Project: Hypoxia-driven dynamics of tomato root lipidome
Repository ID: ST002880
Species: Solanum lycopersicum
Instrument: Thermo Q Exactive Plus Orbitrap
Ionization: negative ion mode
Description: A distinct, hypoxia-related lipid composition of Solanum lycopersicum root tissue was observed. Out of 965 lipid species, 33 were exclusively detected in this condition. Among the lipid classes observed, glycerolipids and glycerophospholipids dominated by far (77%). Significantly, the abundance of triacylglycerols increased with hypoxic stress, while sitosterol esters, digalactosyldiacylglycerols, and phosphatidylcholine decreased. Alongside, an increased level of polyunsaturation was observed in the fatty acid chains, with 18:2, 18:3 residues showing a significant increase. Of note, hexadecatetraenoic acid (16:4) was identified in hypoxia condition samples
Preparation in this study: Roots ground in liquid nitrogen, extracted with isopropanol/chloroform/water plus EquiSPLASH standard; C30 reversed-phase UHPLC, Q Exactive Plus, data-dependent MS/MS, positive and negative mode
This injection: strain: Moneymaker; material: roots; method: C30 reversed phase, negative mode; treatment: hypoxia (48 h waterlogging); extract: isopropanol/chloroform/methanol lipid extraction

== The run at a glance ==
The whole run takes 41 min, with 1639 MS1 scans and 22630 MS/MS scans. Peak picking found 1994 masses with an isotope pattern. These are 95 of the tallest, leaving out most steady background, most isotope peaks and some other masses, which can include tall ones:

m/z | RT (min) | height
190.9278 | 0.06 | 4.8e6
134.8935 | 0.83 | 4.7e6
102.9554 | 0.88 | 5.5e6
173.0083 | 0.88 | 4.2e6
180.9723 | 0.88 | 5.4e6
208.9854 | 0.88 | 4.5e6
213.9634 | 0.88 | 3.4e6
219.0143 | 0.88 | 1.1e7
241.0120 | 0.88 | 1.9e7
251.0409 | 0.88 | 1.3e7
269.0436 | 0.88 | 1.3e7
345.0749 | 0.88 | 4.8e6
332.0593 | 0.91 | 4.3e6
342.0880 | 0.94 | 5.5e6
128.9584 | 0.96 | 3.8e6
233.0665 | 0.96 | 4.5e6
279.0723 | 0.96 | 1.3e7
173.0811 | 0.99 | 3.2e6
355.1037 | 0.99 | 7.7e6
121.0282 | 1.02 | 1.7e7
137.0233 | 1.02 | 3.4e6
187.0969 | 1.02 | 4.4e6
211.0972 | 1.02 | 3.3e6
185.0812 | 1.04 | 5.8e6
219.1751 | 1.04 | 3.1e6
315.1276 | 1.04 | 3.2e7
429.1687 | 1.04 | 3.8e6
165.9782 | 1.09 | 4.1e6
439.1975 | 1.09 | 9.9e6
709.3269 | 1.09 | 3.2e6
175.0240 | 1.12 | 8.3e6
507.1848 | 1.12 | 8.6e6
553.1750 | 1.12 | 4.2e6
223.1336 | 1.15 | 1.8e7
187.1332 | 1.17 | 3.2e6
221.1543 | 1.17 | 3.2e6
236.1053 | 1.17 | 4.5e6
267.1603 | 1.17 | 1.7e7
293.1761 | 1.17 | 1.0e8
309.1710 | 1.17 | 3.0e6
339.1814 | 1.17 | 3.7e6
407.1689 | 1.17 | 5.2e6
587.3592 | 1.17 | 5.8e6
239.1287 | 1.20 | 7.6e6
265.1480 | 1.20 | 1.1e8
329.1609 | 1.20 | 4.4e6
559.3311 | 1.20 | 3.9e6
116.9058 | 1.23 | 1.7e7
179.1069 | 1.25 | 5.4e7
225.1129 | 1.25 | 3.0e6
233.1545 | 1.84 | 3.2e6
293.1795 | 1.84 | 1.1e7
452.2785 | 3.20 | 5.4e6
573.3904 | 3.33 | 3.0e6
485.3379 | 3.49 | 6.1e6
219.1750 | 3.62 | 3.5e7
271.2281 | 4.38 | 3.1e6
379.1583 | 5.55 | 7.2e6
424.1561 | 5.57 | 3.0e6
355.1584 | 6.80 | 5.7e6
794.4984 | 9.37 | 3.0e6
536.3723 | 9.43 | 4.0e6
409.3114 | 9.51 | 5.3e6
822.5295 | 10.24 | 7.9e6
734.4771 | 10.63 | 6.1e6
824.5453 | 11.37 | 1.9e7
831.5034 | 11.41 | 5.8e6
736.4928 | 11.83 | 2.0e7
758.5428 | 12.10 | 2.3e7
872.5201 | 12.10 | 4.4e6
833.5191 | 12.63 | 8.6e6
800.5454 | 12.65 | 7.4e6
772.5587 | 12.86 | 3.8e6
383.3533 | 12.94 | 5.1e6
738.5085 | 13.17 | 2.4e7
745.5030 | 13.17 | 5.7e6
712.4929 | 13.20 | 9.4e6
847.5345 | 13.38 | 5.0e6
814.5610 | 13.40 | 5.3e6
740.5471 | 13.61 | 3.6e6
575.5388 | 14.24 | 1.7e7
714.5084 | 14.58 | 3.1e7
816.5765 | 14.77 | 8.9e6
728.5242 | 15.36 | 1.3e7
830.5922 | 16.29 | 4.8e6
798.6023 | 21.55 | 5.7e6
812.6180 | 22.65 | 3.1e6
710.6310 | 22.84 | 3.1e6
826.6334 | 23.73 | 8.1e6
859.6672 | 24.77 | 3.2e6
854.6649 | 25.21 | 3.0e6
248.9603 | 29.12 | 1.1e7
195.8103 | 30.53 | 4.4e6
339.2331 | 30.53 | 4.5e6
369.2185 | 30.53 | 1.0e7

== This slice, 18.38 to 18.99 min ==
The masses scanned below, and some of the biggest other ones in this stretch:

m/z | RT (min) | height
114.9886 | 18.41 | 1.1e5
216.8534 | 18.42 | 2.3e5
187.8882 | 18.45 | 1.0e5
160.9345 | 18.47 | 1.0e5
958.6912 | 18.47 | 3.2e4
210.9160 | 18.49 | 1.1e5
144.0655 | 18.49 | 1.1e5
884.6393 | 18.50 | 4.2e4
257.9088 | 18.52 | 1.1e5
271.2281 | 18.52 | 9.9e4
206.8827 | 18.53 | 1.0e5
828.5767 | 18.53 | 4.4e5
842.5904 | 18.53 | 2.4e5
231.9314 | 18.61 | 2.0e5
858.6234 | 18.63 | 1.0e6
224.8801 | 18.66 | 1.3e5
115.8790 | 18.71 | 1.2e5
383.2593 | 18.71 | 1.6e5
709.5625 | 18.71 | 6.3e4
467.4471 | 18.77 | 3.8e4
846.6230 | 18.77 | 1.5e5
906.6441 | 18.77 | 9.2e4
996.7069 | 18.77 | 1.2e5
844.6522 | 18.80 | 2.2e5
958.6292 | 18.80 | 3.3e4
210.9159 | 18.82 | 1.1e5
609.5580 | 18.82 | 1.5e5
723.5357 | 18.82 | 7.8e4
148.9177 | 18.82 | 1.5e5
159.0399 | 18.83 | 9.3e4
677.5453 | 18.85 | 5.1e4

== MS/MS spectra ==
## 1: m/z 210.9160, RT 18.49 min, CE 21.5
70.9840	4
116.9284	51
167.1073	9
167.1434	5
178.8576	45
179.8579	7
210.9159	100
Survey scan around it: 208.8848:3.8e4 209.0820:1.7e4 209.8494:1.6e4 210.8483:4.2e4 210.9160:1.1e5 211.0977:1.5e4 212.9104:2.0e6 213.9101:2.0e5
Likely inorganic or metal-containing ion.

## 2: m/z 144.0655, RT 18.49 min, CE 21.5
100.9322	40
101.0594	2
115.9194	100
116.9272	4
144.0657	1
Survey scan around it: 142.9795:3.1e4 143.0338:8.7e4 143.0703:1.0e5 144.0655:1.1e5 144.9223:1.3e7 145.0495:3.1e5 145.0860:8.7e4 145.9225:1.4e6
Likely inorganic or metal-containing ion.

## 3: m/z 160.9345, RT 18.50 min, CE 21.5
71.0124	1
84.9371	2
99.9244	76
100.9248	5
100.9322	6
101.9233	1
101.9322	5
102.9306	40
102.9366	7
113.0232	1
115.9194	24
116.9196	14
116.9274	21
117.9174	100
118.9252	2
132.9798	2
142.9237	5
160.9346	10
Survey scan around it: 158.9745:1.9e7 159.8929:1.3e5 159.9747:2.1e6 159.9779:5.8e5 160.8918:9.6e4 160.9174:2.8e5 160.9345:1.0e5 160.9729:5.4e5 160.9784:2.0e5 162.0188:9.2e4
Likely inorganic or metal-containing ion. The spectrum may be mixed.

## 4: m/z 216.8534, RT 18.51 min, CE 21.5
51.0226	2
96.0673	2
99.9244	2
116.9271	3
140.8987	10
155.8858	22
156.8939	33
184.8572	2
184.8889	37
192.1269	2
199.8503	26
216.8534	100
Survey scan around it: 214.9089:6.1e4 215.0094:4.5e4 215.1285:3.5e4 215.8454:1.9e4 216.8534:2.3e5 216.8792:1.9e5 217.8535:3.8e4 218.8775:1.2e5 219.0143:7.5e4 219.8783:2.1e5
Likely inorganic or metal-containing ion.

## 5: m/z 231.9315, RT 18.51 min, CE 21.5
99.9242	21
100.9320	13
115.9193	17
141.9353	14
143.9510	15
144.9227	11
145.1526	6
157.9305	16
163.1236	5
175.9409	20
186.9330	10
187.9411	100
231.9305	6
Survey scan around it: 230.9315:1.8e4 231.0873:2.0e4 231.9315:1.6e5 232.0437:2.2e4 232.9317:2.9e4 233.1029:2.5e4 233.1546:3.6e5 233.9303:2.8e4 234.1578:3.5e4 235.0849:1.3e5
Likely inorganic or metal-containing ion.

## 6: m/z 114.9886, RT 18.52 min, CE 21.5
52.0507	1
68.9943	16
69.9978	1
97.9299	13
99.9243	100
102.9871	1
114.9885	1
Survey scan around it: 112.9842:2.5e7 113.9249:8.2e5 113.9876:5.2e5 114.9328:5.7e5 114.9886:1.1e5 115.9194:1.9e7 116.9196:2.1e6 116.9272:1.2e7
Likely inorganic or metal-containing ion. This scan alone may not settle the call. The spectrum may be mixed.

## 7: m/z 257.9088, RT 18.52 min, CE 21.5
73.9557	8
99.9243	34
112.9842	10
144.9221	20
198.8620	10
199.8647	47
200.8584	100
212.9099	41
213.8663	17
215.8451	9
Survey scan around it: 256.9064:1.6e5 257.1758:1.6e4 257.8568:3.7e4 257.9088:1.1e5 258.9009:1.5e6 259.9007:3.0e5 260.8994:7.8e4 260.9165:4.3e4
Likely inorganic or metal-containing ion.

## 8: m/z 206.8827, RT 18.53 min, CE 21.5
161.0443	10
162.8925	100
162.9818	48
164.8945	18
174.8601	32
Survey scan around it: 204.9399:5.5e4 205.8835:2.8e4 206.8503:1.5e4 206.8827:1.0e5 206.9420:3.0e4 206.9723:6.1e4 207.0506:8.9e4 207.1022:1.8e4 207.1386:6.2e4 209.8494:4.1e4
Likely inorganic or metal-containing ion. The spectrum may be mixed.

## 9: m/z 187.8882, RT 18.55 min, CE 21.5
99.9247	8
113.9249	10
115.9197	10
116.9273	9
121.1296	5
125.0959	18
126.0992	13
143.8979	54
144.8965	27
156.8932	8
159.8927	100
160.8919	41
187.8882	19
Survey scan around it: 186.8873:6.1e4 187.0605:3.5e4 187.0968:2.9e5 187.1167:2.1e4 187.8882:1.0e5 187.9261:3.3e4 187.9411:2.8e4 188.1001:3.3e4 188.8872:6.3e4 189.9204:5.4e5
Likely inorganic or metal-containing ion.

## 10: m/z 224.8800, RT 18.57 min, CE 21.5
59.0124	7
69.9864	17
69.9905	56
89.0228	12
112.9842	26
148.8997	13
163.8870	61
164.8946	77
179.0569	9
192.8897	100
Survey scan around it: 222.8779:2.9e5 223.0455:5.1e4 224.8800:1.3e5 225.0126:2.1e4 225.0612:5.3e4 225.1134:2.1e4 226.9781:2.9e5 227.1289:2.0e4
Likely inorganic or metal-containing ion.

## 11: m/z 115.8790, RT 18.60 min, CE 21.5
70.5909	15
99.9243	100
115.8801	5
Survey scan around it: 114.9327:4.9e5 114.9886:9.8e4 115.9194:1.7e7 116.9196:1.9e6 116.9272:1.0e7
Likely inorganic or metal-containing ion. This scan alone may not settle the call. The spectrum may be mixed.

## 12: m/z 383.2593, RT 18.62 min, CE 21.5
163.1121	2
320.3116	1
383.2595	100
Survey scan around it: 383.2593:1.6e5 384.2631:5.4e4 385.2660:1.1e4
Likely formula C25H36O3 ([M-H]-, ion C25H35O3-). This scan alone may not settle the call.
Annotated peaks:
- 163.1121 C11H15O-
- 383.2595 C25H35O3- (precursor)

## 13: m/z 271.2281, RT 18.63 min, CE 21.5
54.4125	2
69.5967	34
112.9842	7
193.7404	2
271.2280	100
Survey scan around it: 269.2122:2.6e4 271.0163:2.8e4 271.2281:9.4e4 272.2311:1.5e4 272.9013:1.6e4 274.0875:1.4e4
Ion formula C16H31O3-; adduct and structure open. This scan alone may not settle the call.

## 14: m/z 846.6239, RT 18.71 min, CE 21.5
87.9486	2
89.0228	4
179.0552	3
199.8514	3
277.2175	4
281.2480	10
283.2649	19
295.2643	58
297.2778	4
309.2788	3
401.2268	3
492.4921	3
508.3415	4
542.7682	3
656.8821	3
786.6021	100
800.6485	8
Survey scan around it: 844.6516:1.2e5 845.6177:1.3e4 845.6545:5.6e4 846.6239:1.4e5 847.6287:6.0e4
[M+HCOO]- of PC 18:0_19:1, C45H88NO8P (rule-based lipid annotation).
Annotated peaks:
- 277.2175 C18H29O2-
- 281.2480 C18H33O2-
- 283.2649 C18H35O2-
- 295.2643 C19H35O2-
- 508.3415 C25H51NO7P-
- 786.6021 C44H85NO8P- (C2H4O2 lost)

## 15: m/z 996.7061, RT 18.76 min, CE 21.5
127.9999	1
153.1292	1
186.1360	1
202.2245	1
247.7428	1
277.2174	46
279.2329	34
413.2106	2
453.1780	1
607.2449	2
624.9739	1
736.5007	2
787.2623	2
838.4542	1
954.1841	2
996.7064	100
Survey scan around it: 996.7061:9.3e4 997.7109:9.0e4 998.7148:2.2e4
Tentative composition C59H99NO9P-.
Annotated peaks:
- 277.2174 C18H29O2-
- 279.2329 C18H31O2-
- 413.2106 C21H34O6P-
- 996.7064 C59H99NO9P- (precursor)

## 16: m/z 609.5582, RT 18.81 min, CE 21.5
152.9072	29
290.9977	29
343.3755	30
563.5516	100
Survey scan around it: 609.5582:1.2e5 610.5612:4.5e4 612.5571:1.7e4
Ion formula C37H73N2O4-; adduct and structure open. Likely class: Fatty Acyls.
Annotated peaks:
- 563.5516 C36H71N2O2- (CH2O2 lost)

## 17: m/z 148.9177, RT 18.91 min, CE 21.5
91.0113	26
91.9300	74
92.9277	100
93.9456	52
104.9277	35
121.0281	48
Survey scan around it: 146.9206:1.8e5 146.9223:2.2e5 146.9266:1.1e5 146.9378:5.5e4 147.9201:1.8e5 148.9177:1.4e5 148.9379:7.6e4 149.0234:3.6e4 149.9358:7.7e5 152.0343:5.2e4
Likely inorganic or metal-containing ion. This scan alone may not settle the call.

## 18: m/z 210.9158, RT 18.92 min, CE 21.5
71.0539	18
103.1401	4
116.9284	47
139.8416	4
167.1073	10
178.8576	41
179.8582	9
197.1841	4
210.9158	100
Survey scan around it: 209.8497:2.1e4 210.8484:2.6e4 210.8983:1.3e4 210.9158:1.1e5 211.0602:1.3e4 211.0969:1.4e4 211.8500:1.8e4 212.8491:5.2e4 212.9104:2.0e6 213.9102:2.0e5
Likely inorganic or metal-containing ion.

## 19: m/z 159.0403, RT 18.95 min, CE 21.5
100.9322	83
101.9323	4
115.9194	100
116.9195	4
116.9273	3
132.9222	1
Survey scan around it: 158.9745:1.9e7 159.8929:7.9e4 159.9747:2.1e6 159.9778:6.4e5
Likely inorganic or metal-containing ion. The spectrum may be mixed.

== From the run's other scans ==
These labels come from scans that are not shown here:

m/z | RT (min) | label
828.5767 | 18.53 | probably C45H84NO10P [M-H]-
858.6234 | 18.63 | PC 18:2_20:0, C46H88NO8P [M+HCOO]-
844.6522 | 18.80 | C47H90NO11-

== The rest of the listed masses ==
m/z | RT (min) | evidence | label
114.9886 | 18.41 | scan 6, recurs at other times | probably an inorganic or metal-containing ion (perhaps background, or a peak's tail)
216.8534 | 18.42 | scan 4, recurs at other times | probably an inorganic or metal-containing ion (perhaps background, or a peak's tail)
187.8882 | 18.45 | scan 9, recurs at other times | probably an inorganic or metal-containing ion (perhaps background, or a peak's tail)
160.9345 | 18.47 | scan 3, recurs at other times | probably an inorganic or metal-containing ion (perhaps background, or a peak's tail)
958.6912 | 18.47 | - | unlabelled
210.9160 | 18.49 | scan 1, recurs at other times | probably an inorganic or metal-containing ion (perhaps background, or a peak's tail)
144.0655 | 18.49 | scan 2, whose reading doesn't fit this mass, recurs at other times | unlabelled (perhaps background, or a peak's tail)
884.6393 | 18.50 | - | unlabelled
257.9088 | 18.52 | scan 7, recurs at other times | probably an inorganic or metal-containing ion (perhaps background, or a peak's tail)
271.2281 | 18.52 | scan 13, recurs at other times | probably C16H31O3- (perhaps background, or a peak's tail)
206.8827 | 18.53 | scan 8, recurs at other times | probably an inorganic or metal-containing ion (perhaps background, or a peak's tail)
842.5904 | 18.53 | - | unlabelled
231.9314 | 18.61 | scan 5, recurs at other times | probably an inorganic or metal-containing ion (perhaps background, or a peak's tail)
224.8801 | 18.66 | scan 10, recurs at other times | probably an inorganic or metal-containing ion (perhaps background, or a peak's tail)
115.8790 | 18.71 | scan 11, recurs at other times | probably an inorganic or metal-containing ion (perhaps background, or a peak's tail)
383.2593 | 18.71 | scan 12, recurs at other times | probably C25H36O3 [M-H]- (perhaps background, or a peak's tail)
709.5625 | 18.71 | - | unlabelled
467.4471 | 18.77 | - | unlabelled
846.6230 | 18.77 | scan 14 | PC 18:0_19:1, C45H88NO8P [M+HCOO]-
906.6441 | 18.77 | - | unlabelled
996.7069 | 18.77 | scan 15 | tentatively C59H99NO9P-
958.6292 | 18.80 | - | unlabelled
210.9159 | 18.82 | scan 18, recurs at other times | probably an inorganic or metal-containing ion (perhaps background, or a peak's tail)
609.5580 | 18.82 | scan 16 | C37H73N2O4-
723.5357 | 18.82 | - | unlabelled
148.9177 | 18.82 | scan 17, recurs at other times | probably an inorganic or metal-containing ion (perhaps background, or a peak's tail)
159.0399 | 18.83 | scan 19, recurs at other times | probably an inorganic or metal-containing ion (perhaps background, or a peak's tail)
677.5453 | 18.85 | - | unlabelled